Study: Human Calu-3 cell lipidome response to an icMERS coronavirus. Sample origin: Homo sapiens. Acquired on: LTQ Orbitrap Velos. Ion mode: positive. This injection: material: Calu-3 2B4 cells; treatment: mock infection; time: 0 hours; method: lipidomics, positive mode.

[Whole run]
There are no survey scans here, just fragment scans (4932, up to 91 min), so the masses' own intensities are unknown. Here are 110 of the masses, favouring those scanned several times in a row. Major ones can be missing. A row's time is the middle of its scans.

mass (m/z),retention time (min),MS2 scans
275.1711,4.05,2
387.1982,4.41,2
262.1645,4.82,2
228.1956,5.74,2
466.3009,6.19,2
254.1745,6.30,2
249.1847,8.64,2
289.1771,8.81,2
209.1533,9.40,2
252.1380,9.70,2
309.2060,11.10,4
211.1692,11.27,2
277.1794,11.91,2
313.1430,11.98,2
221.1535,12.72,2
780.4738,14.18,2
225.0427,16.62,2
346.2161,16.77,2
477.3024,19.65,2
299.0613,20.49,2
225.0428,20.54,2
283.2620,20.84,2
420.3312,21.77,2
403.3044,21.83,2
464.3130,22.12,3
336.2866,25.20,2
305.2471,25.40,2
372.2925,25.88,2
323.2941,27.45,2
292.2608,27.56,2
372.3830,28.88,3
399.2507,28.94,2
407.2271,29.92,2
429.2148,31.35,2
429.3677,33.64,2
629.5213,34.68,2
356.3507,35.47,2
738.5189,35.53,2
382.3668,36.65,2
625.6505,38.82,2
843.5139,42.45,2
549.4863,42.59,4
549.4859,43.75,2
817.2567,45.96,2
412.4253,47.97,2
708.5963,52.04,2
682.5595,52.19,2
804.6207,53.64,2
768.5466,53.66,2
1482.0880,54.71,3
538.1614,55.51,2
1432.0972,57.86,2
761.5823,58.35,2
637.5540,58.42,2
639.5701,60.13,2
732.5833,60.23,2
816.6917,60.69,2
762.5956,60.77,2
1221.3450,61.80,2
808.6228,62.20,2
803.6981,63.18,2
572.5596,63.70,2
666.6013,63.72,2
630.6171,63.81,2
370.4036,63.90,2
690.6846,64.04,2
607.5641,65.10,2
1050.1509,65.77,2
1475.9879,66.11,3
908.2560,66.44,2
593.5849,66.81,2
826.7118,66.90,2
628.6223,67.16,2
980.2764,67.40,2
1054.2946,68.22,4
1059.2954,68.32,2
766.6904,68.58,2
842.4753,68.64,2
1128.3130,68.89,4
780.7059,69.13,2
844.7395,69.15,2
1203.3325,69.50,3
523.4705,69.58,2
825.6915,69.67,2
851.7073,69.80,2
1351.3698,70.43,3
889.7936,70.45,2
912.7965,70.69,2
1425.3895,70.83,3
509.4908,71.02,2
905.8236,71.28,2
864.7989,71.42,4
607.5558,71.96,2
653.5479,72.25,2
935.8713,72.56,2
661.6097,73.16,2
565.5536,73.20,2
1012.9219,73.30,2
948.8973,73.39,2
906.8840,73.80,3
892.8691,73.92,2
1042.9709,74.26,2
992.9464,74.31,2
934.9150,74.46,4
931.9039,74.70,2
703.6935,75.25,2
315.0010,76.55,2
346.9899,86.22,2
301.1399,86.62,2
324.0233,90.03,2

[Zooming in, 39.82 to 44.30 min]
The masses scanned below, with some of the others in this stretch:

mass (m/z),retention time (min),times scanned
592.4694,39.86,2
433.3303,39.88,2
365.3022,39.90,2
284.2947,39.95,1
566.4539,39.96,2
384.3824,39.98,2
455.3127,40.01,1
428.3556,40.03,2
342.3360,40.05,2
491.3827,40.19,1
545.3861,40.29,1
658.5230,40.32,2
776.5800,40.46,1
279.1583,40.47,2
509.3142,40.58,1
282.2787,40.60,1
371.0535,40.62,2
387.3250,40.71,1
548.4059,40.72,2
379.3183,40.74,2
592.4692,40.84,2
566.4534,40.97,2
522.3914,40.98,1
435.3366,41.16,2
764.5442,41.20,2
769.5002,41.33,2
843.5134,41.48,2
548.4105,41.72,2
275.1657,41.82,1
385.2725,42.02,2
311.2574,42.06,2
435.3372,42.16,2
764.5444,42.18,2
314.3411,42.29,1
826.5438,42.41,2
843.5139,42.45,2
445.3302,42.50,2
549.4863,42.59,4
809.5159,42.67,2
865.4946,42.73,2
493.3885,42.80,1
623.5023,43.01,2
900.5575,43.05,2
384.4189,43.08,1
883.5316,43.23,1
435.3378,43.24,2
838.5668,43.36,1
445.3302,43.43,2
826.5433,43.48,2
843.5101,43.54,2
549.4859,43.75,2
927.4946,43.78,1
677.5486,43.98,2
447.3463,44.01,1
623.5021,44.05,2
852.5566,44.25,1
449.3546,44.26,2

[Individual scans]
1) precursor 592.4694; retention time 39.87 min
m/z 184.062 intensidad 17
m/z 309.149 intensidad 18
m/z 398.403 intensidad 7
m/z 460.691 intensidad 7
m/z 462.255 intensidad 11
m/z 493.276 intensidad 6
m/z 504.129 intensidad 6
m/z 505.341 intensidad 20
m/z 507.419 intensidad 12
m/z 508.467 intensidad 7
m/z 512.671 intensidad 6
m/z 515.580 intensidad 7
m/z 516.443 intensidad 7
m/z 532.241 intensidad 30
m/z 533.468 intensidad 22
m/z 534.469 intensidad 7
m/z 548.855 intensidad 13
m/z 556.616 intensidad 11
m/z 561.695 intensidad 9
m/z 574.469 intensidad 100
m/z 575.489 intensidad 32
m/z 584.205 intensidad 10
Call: Composition C32H67NO6P+; not identified further. A better scan would help confirm this. Much of the strong signal is not assigned to this ion.

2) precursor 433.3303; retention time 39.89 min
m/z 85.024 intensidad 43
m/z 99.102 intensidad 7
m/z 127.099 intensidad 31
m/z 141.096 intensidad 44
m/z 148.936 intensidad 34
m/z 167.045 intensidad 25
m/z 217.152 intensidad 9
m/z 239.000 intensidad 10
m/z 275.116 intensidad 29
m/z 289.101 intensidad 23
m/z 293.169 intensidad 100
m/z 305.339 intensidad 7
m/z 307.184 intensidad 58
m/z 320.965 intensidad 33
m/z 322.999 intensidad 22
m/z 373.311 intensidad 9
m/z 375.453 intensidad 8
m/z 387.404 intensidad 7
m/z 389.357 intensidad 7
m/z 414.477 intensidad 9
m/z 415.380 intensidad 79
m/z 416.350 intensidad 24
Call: Ion formula probably C27H45O4+. Much of the strong signal is not assigned to this ion.

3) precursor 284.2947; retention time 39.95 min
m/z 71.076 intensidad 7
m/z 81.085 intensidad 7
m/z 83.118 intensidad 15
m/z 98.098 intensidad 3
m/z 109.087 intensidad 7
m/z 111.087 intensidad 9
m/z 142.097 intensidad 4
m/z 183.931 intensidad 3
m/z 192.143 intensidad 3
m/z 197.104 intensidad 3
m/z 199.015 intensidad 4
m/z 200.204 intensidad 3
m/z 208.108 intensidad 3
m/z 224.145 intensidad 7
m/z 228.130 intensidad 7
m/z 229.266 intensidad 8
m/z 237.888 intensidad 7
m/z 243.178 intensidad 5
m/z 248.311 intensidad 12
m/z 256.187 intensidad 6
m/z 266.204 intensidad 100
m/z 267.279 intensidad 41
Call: Ion formula probably C18H38NO+. Much of the strong signal is not assigned to this ion.

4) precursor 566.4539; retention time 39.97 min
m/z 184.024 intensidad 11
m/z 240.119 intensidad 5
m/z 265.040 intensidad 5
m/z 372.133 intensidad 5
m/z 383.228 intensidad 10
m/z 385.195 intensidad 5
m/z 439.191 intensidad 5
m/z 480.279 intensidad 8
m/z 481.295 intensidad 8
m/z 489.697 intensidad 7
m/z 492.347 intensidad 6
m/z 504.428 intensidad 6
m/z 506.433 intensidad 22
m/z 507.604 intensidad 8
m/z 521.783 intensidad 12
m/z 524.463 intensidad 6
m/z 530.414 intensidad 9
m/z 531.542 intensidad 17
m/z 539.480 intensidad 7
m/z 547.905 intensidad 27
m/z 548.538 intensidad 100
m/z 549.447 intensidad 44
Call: Neutral losses: C2H4O2 to 506.433. Composition C30H65NO6P+; not identified further. A better scan would help confirm this. Much of the strong signal is not assigned to this ion.

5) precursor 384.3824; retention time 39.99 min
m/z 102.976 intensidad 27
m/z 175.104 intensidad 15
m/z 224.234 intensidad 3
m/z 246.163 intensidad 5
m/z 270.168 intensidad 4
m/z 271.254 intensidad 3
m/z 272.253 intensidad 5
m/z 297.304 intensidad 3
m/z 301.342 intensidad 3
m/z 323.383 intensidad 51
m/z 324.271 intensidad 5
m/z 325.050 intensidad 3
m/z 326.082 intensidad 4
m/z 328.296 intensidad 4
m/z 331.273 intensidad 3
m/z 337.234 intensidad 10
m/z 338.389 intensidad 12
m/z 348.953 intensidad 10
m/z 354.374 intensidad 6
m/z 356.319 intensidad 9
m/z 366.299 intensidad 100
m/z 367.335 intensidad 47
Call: Ion formula probably C24H50NO2+. Much of the strong signal is not assigned to this ion.

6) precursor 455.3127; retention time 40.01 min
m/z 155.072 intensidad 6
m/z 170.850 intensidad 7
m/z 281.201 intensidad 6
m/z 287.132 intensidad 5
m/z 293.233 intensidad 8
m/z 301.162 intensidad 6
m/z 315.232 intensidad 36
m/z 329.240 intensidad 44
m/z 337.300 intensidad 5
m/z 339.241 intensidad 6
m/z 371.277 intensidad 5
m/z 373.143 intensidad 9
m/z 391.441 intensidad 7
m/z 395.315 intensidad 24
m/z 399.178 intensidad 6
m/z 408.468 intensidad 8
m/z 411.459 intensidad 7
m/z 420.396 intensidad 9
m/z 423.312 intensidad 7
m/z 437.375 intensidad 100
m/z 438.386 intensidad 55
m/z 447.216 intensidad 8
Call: Ion formula probably C27H44NaO4+. A better scan would help confirm this.

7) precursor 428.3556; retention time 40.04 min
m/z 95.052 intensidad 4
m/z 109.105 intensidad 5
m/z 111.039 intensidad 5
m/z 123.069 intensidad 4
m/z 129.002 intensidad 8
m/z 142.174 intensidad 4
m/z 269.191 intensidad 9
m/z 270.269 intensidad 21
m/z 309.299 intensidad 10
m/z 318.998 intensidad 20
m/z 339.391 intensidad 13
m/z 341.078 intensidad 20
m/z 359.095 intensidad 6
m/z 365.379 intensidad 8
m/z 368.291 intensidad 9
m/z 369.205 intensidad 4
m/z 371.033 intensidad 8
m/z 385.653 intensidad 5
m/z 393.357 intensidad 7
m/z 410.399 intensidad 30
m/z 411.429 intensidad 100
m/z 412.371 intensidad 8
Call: Composition C25H50NO2S+; not identified further. A better scan would help confirm this. Much of the strong signal is not assigned to this ion.

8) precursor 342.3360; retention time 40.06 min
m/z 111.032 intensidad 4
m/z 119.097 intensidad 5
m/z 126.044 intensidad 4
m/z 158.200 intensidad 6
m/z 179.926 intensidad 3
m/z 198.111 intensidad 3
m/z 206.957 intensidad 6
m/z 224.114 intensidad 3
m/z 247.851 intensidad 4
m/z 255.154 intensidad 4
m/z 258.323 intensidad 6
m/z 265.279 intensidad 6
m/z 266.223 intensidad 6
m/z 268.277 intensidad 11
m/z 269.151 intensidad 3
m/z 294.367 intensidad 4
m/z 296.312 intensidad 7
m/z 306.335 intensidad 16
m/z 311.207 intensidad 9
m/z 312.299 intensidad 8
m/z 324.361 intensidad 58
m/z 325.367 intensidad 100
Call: Ion formula probably C21H44NO2+. Much of the strong signal is not assigned to this ion.

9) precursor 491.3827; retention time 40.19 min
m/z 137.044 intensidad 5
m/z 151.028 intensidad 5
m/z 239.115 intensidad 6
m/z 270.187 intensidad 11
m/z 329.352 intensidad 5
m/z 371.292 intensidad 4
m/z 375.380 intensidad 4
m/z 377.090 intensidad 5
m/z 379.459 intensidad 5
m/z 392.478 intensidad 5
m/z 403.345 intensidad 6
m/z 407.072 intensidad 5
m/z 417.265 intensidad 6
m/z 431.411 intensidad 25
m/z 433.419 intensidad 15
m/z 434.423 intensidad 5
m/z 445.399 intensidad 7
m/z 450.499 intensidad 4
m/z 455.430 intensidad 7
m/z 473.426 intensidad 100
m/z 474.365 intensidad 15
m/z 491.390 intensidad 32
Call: Ion formula probably C29H51N2O4+. A better scan would help confirm this. Much of the strong signal is not assigned to this ion.

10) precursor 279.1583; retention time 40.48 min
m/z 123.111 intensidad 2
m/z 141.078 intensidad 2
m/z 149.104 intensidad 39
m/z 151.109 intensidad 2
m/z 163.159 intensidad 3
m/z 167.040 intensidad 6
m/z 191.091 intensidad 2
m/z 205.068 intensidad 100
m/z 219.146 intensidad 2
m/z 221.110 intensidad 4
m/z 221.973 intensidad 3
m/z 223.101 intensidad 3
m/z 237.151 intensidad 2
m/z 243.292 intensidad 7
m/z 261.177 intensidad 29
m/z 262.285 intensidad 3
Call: Composition C16H23O4+; not identified further. A better scan would help confirm this. Much of the strong signal is not assigned to this ion.

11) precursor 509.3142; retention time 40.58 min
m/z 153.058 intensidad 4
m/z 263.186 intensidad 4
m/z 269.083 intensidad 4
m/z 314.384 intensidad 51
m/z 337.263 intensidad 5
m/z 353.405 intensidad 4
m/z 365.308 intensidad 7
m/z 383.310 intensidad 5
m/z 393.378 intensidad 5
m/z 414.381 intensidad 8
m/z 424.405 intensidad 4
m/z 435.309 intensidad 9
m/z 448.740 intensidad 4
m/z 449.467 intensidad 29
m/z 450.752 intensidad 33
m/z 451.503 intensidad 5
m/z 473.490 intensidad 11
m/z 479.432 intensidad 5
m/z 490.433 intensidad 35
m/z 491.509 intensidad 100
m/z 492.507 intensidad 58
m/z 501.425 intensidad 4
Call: Composition C30H47NaO3P+; not identified further. This ion alone may not settle the call. Much of the strong signal is not assigned to this ion.

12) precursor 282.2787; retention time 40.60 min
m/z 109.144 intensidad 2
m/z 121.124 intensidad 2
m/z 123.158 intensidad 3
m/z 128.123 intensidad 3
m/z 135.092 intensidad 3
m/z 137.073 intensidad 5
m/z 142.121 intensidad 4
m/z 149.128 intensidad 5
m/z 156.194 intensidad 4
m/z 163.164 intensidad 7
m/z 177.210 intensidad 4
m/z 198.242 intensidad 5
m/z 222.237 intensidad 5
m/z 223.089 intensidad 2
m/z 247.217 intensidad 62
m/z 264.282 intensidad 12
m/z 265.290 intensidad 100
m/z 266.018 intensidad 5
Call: Ion formula probably C18H36NO+. Much of the strong signal is not assigned to this ion.

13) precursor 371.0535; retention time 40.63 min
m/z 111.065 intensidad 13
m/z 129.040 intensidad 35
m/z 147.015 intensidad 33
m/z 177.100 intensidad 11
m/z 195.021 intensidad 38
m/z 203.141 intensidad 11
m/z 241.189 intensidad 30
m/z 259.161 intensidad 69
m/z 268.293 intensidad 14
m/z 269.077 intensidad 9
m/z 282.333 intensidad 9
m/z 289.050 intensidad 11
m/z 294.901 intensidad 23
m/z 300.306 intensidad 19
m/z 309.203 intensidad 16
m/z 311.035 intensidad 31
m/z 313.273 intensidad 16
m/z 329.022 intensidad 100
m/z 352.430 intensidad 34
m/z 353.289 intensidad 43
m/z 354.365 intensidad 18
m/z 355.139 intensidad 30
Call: Likely metal adduct ion. A better scan would help confirm this. (p = 0.75)

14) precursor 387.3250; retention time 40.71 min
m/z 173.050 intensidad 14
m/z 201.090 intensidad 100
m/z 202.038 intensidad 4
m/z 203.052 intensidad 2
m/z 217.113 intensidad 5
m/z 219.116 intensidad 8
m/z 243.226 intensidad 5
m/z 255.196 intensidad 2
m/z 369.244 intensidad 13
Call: Tentative formulas, best first: C26H43O2+ 0.12. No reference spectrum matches.

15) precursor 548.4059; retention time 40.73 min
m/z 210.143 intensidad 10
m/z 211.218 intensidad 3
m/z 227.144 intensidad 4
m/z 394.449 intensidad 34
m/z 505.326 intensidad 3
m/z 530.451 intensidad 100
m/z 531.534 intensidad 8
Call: Ion formula probably C29H59NO6P+. A better scan would help confirm this. Much of the strong signal is not assigned to this ion.

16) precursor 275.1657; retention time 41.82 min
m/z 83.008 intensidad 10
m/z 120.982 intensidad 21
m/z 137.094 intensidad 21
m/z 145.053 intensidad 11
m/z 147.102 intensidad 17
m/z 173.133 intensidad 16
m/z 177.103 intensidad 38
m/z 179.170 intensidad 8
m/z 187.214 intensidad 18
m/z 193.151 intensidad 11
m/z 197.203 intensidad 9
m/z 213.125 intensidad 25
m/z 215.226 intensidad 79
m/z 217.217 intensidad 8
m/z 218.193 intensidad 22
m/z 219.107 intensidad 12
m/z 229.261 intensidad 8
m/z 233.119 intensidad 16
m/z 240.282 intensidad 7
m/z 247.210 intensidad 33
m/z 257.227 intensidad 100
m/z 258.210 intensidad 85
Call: Neutral losses: C3H6 to 233.119. Low-mass fragments fit 173.133 C13H17+. No formula scored well. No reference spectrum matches.

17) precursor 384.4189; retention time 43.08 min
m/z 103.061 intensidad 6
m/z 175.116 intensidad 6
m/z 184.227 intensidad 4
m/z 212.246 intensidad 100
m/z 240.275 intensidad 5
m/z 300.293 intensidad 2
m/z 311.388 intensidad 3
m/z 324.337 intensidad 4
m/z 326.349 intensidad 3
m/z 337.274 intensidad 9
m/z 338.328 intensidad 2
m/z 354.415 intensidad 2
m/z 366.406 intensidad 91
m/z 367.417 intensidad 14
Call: Ion formula probably C25H54NO+.

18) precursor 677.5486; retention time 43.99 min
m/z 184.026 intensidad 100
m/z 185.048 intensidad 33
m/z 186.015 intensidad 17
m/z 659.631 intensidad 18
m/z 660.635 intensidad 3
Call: Likely inorganic or metal-containing ion. A better scan would help confirm this. (p = 0.77)

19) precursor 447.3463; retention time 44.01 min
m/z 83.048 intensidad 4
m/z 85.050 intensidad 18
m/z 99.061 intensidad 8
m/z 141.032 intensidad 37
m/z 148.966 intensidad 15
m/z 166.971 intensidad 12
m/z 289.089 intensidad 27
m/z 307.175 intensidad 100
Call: Ion formula probably C28H47O4+. A better scan would help confirm this. Much of the strong signal is not assigned to this ion.

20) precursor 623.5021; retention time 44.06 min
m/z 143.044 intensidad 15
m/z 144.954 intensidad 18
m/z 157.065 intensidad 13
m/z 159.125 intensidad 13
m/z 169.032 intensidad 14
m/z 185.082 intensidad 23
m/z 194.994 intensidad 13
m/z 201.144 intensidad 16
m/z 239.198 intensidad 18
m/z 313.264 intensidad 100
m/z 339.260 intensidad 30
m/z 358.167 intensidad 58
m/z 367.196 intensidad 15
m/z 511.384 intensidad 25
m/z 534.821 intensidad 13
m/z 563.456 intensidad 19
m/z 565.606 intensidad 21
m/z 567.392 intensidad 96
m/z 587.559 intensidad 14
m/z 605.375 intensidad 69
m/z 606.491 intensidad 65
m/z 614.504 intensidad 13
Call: Composition C41H67O4+; not identified further. A better scan would help confirm this. Much of the strong signal is not assigned to this ion.

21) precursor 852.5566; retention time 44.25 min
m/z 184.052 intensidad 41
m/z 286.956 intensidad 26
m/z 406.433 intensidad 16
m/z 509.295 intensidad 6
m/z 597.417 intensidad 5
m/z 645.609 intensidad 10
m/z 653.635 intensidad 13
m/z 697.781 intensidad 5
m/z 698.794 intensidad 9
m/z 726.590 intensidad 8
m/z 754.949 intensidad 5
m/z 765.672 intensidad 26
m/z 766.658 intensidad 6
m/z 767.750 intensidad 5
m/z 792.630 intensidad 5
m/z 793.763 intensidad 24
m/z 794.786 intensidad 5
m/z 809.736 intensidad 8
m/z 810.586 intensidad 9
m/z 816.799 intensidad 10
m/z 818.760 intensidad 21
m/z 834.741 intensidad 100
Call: Ion formula probably C43H83NO13P+. This ion alone may not settle the call. Much of the strong signal is not assigned to this ion.

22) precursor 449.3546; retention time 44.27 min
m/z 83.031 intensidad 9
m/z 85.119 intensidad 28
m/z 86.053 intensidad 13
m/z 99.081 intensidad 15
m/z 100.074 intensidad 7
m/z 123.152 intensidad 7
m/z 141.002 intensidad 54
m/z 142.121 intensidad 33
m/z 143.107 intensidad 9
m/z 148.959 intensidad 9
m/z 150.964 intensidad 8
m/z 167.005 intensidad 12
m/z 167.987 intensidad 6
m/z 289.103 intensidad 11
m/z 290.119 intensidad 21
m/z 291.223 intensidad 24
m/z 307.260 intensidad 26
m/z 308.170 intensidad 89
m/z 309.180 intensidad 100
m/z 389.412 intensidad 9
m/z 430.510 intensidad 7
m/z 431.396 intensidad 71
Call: Low-mass fragments fit 143.107 C8H15O2+, 99.081 C6H11O+. No formula scored well. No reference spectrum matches.

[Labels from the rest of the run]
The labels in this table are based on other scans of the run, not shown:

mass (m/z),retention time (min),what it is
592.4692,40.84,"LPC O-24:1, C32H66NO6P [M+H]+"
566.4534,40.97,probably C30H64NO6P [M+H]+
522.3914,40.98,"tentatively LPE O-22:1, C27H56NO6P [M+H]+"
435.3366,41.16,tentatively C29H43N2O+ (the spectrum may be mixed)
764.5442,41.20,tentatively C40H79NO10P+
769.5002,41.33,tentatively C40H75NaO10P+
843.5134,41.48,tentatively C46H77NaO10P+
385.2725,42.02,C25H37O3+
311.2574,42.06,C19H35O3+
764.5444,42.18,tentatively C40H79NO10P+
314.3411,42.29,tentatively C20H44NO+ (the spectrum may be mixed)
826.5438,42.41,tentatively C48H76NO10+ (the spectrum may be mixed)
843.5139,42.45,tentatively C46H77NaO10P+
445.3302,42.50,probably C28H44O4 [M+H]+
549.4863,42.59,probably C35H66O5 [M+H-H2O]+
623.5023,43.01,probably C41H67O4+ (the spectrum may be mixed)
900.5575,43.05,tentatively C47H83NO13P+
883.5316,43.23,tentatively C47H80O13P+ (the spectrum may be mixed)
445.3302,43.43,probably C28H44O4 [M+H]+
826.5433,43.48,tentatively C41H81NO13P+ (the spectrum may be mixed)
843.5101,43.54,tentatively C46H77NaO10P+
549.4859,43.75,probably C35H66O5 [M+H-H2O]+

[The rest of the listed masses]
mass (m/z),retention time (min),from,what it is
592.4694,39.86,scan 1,probably C32H67NO6P+ (the spectrum may be mixed)
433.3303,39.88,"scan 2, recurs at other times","tentatively C27H45O4+ (the spectrum may be mixed) (perhaps background, or a peak's tail)"
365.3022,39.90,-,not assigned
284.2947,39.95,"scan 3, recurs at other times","tentatively C18H38NO+ (the spectrum may be mixed) (perhaps background, or a peak's tail)"
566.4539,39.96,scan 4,probably C30H65NO6P+ (the spectrum may be mixed)
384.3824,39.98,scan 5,tentatively C24H50NO2+ (the spectrum may be mixed)
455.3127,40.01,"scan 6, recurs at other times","tentatively C27H44NaO4+ (perhaps background, or a peak's tail)"
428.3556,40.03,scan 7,probably C25H50NO2S+ (the spectrum may be mixed)
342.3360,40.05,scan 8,tentatively C21H44NO2+ (the spectrum may be mixed)
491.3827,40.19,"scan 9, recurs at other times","tentatively C29H51N2O4+ (the spectrum may be mixed) (perhaps background, or a peak's tail)"
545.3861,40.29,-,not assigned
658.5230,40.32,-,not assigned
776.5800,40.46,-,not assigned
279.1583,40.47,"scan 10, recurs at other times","probably C16H23O4+ (the spectrum may be mixed) (perhaps background, or a peak's tail)"
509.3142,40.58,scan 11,probably C30H47NaO3P+ (the spectrum may be mixed)
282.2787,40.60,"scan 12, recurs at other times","tentatively C18H36NO+ (the spectrum may be mixed) (perhaps background, or a peak's tail)"
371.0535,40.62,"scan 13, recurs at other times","probably a metal adduct ion (perhaps background, or a peak's tail)"
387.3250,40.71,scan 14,not assigned
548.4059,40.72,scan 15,tentatively C29H59NO6P+ (the spectrum may be mixed)
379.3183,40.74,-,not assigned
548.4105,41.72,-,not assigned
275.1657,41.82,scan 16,not assigned
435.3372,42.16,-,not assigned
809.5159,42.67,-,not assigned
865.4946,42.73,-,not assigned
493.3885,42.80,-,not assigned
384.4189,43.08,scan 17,tentatively C25H54NO+
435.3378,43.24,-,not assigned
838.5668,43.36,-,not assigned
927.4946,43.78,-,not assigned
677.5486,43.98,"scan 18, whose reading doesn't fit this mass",not assigned
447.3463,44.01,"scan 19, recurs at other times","tentatively C28H47O4+ (the spectrum may be mixed) (perhaps background, or a peak's tail)"
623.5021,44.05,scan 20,probably C41H67O4+ (the spectrum may be mixed)
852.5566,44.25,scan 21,tentatively C43H83NO13P+ (the spectrum may be mixed)
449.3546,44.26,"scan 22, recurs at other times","not assigned (perhaps background, or a peak's tail)"